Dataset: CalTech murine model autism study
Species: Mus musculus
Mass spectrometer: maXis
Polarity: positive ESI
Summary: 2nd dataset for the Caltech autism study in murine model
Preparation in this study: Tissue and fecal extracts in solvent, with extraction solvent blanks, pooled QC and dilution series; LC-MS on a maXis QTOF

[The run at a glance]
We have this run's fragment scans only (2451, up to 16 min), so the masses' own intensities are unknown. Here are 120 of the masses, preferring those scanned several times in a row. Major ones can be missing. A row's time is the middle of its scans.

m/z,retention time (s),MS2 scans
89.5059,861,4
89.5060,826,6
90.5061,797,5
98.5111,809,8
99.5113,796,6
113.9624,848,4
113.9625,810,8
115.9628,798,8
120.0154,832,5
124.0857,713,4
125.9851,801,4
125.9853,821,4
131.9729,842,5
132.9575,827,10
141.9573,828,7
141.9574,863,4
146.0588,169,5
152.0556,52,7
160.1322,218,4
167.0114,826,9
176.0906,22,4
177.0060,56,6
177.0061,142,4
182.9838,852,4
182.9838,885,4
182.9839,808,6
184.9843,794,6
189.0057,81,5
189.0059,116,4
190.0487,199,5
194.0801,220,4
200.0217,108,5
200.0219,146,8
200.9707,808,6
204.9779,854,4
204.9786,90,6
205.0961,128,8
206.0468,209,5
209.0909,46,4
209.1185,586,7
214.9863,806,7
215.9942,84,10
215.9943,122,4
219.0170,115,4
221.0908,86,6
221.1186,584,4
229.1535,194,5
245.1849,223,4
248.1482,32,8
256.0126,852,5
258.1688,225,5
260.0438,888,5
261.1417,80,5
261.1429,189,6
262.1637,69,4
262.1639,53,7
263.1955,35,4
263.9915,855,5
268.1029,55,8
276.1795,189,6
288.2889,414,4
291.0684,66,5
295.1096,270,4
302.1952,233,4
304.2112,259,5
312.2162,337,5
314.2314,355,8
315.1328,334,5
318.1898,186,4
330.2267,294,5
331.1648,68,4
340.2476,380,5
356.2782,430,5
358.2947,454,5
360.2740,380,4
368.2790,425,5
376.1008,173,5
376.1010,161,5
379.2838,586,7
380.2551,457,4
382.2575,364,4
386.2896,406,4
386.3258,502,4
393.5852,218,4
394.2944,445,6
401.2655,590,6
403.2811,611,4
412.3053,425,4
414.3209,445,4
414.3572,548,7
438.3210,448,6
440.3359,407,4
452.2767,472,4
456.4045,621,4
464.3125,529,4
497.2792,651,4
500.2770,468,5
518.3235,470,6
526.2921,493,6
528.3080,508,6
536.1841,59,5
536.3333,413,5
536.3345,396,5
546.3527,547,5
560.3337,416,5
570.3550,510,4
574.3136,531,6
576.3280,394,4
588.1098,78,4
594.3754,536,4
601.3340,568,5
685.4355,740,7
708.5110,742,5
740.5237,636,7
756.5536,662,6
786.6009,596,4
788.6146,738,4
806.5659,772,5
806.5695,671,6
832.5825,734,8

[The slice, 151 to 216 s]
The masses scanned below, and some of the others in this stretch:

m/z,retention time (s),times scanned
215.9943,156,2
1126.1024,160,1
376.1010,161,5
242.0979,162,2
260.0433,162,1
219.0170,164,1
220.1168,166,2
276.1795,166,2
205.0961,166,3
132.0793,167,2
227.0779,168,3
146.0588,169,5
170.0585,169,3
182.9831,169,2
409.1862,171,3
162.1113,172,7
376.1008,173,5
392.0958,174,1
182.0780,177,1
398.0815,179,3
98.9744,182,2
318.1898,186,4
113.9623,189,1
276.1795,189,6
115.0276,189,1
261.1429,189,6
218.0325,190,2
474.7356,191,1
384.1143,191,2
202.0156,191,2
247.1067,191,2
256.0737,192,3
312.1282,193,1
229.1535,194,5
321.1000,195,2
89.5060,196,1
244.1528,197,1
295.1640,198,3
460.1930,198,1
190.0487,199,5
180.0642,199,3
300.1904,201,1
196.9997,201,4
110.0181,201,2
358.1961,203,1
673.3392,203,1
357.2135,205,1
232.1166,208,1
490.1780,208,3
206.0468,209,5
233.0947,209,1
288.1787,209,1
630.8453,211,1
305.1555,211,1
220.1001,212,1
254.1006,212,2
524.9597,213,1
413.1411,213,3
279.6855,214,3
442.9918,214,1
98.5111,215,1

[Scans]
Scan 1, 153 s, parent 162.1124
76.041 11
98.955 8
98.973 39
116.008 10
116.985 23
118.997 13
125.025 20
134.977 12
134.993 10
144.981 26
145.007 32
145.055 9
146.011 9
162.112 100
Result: Likely inorganic or metal-containing ion. This scan alone may not settle the call. Estimated probability 0.73.

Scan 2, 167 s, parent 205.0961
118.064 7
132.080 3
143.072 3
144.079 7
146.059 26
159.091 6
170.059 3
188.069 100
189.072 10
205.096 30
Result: C11H12N2O2, seen as [M+H]+. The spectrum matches Tryptophan, NC(Cc1c[nH]c2ccccc12)C(=O)O (MSI level 2). The spectrum does not separate it from O=C(O)CNCc1c[nH]c2ccccc12.
Annotated peaks:
118.064 C8H8N+
132.080 C9H10N+
144.079 C10H10N+
146.059 C9H8NO+
159.091 C10H11N2+
170.059 C11H8NO+
188.069 C11H10NO2+
205.096 C11H13N2O2+ (precursor)

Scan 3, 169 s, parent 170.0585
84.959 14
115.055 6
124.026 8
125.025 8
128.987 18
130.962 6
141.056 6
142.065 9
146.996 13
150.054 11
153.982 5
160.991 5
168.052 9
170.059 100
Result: Composition C11H8NO+; not identified further. This scan alone may not settle the call.

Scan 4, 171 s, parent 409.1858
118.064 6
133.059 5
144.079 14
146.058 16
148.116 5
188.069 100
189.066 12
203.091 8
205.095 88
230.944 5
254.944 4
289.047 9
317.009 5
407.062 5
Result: Appears at about the same time as scan 2, and the two masses fit one molecule, C11H12N2O2, as [M+H]+ there and [2M+H]+ here. That would make the ion C22H25N4O4+.
Annotated peaks:
118.064 C8H8N+
133.059 C4H9N2O3+
144.079 C10H10N+
188.069 C11H10NO2+
189.066 C10H9N2O2+
203.091 C10H11N4O+
205.095 C11H13N2O2+

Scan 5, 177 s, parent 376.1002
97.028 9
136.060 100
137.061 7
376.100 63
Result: Ion C12H19N5O7P+, likely [M+H]+ of C12H18N5O7P; structure open. Estimated probability 0.97.
Annotated peaks:
97.028 C5H5O2+
376.100 C12H19N5O7P+ (precursor)
Ranked candidates for C12H18N5O7P [M+H]+:
0.26 CCOP(=O)(O)OCC1OC(n2cnc3c(N)ncnc32)C(O)C1O
0.74 something else

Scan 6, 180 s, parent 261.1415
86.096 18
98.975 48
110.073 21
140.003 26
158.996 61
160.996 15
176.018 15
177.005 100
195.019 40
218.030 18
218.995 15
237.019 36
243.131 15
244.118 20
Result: Ion formula probably C11H21N2O5+. This scan alone may not settle the call. Some main peaks are unassigned, so the spectrum may be mixed.

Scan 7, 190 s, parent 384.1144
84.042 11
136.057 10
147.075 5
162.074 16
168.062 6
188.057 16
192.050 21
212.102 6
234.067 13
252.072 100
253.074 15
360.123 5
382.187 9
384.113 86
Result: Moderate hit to S-N6-succinyladenosine, O=C(O)CC(Nc1ncnc2c1ncn2C1OC(CO)C(O)C1O)C(=O)O; C14H17N5O8 as [M+H]+. The formula is firmer than the structure.
Annotated peaks:
162.074 C6H12NO4+
384.113 C14H18N5O8+ (precursor)

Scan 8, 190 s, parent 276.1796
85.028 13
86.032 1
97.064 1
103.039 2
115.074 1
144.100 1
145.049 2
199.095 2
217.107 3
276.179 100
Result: [M+H]+ of CAR 6:0;O, C13H25NO5 (rule-based lipid annotation).
Annotated peaks:
85.028 C4H5O2+
97.064 C6H9O+
103.039 C4H7O3+
115.074 C6H11O2+
144.100 C7H14NO2+
145.049 C6H9O4+
199.095 C10H15O4+
217.107 C10H17O5+
276.179 C13H26NO5+ (precursor)

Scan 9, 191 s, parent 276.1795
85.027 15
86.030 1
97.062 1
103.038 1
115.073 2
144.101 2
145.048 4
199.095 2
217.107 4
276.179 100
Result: Fragments are those of a acylcarnitine. Mass fits CAR 6:0;O, C13H25NO5, as [M+H]+.
Annotated peaks:
85.027 C4H5O2+
103.038 C4H7O3+
115.073 C6H11O2+
144.101 C7H14NO2+
145.048 C6H9O4+
199.095 C10H15O4+
217.107 C10H17O5+
276.179 C13H26NO5+ (precursor)

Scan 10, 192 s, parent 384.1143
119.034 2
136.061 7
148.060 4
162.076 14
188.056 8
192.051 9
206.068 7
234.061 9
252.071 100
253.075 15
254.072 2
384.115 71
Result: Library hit: S-N6-succinyladenosine; C14H17N5O8; [M+H]+; n1cnc(NC(CC(=O)O)C(=O)O)c2ncn(C3OC(CO)C(O)C3O)c12.
Annotated peaks:
192.051 C7H6N5O2+
206.068 C13H8N3+
234.061 C9H8N5O3+
252.071 C9H10N5O4+ (piece *n1cnc2c(NC(CC(=O)O)C(=O)O)ncnc21)
384.115 C14H18N5O8+ (precursor)

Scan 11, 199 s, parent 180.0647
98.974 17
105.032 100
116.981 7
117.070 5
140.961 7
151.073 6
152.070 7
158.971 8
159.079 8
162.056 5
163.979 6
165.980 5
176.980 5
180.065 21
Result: Composition C9H10NO3+; not identified further. Estimated probability 0.94.
Annotated peaks:
105.032 C7H5O+
152.070 C8H10NO2+
180.065 C9H10NO3+ (precursor)

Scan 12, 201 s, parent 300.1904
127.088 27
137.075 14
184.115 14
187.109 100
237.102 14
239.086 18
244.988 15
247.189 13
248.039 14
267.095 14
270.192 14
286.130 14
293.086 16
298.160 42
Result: Ion formula probably C14H26N3O4+. This scan alone may not settle the call. Some main peaks are unassigned, so the spectrum may be mixed.

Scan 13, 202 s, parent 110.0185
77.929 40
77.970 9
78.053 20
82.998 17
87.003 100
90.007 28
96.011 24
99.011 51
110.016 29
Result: Likely inorganic or metal-containing ion. This scan alone may not settle the call. Estimated probability 0.80.

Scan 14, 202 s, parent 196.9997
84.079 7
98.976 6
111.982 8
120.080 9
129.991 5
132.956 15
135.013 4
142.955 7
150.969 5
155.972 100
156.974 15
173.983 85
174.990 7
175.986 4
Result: Likely inorganic or metal-containing ion. Estimated probability 0.80.

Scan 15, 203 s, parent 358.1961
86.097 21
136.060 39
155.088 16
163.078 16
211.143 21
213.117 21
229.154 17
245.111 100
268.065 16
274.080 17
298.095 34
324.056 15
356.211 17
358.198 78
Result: Ion formula probably C16H28N3O6+. This scan alone may not settle the call.

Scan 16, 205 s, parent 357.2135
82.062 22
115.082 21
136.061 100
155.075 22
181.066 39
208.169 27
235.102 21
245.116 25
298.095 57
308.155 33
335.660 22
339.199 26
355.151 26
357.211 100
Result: Ion formula probably C16H29N4O5+. This scan alone may not settle the call.

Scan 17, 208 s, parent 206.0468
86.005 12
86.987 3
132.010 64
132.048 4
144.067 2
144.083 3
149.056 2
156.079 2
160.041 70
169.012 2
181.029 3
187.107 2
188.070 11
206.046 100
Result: Ion C7H12NO4S+, likely [M+H]+ of C7H11NO4S; structure open. Estimated probability 0.92.
Annotated peaks:
86.005 C3H4NS+
132.010 C4H6NO2S+
132.048 C5H10NOS+
160.041 C6H10NO2S+
206.046 C7H12NO4S+ (precursor)
Ranked candidates for C7H11NO4S [M+H]+:
0.18 2-ethoxycarbonyl-1,3-thiazolidine-4-carboxylic acid, CCOC(=O)C1NC(C(=O)O)CS1
0.09 CC(C(=O)O)C1NC(C(=O)O)CS1 (in silico)
0.73 something else

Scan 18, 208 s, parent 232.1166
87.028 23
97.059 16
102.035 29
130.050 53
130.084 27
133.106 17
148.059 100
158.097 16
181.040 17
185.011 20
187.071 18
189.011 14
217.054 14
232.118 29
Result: Composition C10H18NO5+; not identified further. This scan alone may not settle the call.

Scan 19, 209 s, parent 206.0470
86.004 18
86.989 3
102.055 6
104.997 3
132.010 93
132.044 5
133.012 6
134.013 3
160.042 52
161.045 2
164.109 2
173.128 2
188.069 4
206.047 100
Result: Ion C7H12NO4S+, likely [M+H]+ of C7H11NO4S; structure open. Estimated probability 0.94.
Annotated peaks:
86.004 C3H4NS+
102.055 C4H8NO2+
132.010 C4H6NO2S+
160.042 C6H10NO2S+
206.047 C7H12NO4S+ (precursor)
Ranked candidates for C7H11NO4S [M+H]+:
0.18 2-ethoxycarbonyl-1,3-thiazolidine-4-carboxylic acid, CCOC(=O)C1NC(C(=O)O)CS1
0.09 CC(C(=O)O)C1NC(C(=O)O)CS1 (in silico)
0.73 something else

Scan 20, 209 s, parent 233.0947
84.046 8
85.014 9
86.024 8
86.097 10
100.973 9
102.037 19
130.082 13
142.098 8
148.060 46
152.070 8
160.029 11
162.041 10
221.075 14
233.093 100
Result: By mass alone: 86.097 C5H12N+, 86.024 C3H4NO2+. Commonly read as 86.097 (leucine or isoleucine immonium), though other structures fit.

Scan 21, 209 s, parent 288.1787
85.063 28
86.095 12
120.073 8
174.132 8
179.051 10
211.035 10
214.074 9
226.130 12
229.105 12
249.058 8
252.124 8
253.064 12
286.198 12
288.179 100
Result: Ion formula probably C14H26NO5+. This scan alone may not settle the call.

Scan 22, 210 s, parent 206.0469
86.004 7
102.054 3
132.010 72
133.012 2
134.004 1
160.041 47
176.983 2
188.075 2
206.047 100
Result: Ion C7H12NO4S+, likely [M+H]+ of C7H11NO4S; structure open. Estimated probability 0.94.
Annotated peaks:
102.054 C4H8NO2+
132.010 C4H6NO2S+
160.041 C6H10NO2S+
206.047 C7H12NO4S+ (precursor)
Ranked candidates for C7H11NO4S [M+H]+:
0.18 2-ethoxycarbonyl-1,3-thiazolidine-4-carboxylic acid, CCOC(=O)C1NC(C(=O)O)CS1
0.09 CC(C(=O)O)C1NC(C(=O)O)CS1 (in silico)
0.73 something else

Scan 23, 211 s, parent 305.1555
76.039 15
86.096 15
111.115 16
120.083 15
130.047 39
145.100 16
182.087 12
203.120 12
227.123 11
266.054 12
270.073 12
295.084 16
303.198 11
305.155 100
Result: By mass alone: 111.115 C8H15+, 86.096 C5H12N+, 76.039 C2H6NO2+. Commonly read as 86.096 (leucine or isoleucine immonium), though other structures fit.

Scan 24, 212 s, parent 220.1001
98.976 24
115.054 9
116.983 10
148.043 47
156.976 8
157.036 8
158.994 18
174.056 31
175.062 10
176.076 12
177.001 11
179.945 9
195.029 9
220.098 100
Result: Candidate ion formulas, none certain: C9H18NO3S+ 0.15. Mass differences fit C2H6O to 174.056.

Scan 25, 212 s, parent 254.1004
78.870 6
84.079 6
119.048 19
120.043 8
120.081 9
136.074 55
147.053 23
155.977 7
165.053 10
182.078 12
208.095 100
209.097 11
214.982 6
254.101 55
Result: [M+H]+ of C12H15NO5; a weak lead is N-Lactoyl-tyrosine (N-Lac-Tyr), CC(O)C(=O)NC(Cc1ccc(O)cc1)C(=O)O or something close to it. Estimated probability 0.65.
Annotated peaks:
84.079 C5H10N+
119.048 C8H7O+
120.043 C7H6NO+
120.081 C8H10N+
136.074 C8H10NO+
165.053 C9H9O3+
208.095 C11H14NO3+
254.101 C12H16NO5+ (precursor)
Ranked candidates for C12H15NO5 [M+H]+:
0.43 N-Lactoyl-tyrosine (N-Lac-Tyr), CC(O)C(=O)NC(Cc1ccc(O)cc1)C(=O)O
0.05 COCC(=O)NC(Cc1ccc(O)cc1)C(=O)O
0.52 something else

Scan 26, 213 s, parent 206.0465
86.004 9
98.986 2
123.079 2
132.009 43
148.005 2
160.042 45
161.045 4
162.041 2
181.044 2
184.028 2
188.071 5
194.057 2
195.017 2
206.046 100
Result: Ion C7H12NO4S+, likely [M+H]+ of C7H11NO4S; structure open. Estimated probability 0.92. Class: Carboxylic acids and derivatives.
Annotated peaks:
86.004 C3H4NS+
132.009 C4H6NO2S+
160.042 C6H10NO2S+
206.046 C7H12NO4S+ (precursor)
Ranked candidates for C7H11NO4S [M+H]+:
0.18 2-ethoxycarbonyl-1,3-thiazolidine-4-carboxylic acid, CCOC(=O)C1NC(C(=O)O)CS1
0.09 CC(C(=O)O)C1NC(C(=O)O)CS1 (in silico)
0.73 something else

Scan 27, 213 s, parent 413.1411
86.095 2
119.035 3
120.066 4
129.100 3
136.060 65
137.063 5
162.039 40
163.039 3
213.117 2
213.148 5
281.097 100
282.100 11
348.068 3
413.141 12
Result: Formula C15H20N6O8, ion [M+H]+. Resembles N6-Threonylcarbamoyladenosine (CC(O)C(NC(=O)Nc1ncnc2c1ncn2C1OC(CO)C(O)C1O)C(=O)O) but not peak for peak; possibly an isomer.
Annotated peaks:
120.066 C4H10NO3+
281.097 C10H13N6O4+
413.141 C15H21N6O8+ (precursor)

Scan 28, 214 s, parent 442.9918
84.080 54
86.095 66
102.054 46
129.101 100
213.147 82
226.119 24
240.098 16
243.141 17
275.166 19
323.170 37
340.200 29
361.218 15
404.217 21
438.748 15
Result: By mass alone: 102.054 C4H8NO2+, 86.095 C5H12N+, 84.080 C5H10N+. Commonly read as 86.095 (leucine or isoleucine immonium), 84.080 (lysine or pipecolate immonium), though other structures fit.

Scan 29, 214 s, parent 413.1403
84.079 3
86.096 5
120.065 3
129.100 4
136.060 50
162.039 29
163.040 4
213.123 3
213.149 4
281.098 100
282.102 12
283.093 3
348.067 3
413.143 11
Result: [M+H]+ of C15H20N6O8; best candidate, uncertain: N6-Threonylcarbamoyladenosine, CC(O)C(NC(=O)Nc1ncnc2c1ncn2C1OC(CO)C(O)C1O)C(=O)O. Estimated probability 0.52.
Annotated peaks:
86.096 C5H12N+
281.098 C10H13N6O4+
413.143 C15H21N6O8+ (precursor)
Ranked candidates for C15H20N6O8 [M+H]+:
0.52 N6-Threonylcarbamoyladenosine, CC(O)C(NC(=O)Nc1ncnc2c1ncn2C1OC(CO)C(O)C1O)C(=O)O
0.48 something else

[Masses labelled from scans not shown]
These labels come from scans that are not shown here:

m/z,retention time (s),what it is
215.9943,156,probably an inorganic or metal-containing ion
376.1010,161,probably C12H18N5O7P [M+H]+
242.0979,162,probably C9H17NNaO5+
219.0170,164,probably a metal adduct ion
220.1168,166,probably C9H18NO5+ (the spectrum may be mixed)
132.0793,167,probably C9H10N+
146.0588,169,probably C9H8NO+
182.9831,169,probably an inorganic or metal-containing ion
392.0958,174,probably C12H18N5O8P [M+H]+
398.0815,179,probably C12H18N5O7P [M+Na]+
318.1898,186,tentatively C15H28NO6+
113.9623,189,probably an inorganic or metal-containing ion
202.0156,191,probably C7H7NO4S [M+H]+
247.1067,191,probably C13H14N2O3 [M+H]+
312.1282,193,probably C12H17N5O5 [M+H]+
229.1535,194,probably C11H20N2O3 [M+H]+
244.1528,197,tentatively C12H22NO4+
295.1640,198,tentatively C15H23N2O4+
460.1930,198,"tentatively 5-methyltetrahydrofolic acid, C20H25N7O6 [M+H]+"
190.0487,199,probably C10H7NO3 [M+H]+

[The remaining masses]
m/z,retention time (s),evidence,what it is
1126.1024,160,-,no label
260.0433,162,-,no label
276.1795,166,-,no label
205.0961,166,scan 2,"putatively Tryptophan or an isomer, C11H12N2O2 [M+H]+"
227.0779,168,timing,probably [M+Na]+ of the molecule that gives 205.0961 (putatively Tryptophan or an isomer)
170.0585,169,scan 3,probably C11H8NO+
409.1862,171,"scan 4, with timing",probably [2M+H]+ of the molecule that gives 205.0961 (putatively Tryptophan or an isomer)
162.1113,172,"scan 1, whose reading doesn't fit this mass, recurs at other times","no label (perhaps background, or a peak's tail)"
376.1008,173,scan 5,probably C12H18N5O7P [M+H]+
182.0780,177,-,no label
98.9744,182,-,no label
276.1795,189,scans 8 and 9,"CAR 6:0;O, C13H25NO5 [M+H]+"
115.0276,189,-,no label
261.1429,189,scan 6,tentatively C11H21N2O5+ (the spectrum may be mixed)
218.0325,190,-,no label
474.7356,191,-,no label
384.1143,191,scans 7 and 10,"putatively S-N6-succinyladenosine, C14H17N5O8 [M+H]+"
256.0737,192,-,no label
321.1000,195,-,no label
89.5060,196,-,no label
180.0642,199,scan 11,C9H10NO3+
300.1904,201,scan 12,tentatively C14H26N3O4+ (the spectrum may be mixed)
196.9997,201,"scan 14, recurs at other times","probably an inorganic or metal-containing ion (perhaps background, or a peak's tail)"
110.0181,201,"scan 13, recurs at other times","probably an inorganic or metal-containing ion (perhaps background, or a peak's tail)"
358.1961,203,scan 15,tentatively C16H28N3O6+
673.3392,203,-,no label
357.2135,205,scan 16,tentatively C16H29N4O5+
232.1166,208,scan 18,probably C10H18NO5+
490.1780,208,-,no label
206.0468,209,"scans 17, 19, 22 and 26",probably C7H11NO4S [M+H]+
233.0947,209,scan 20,no label
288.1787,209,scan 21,tentatively C14H26NO5+
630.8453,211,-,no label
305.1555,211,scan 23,no label
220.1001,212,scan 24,no label
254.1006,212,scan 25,"tentatively N-Lactoyl-tyrosine (N-Lac-Tyr) or an isomer, C12H15NO5 [M+H]+"
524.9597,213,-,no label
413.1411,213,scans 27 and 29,"tentatively N6-Threonylcarbamoyladenosine or an isomer, C15H20N6O8 [M+H]+"
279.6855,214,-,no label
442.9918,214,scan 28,no label
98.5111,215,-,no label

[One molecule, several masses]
- At 166 s, 3 masses probably come from one molecule, putatively Tryptophan or an isomer (C11H12N2O2): 205.0961 [M+H]+, 227.0779 [M+Na]+ and 409.1862 [2M+H]+.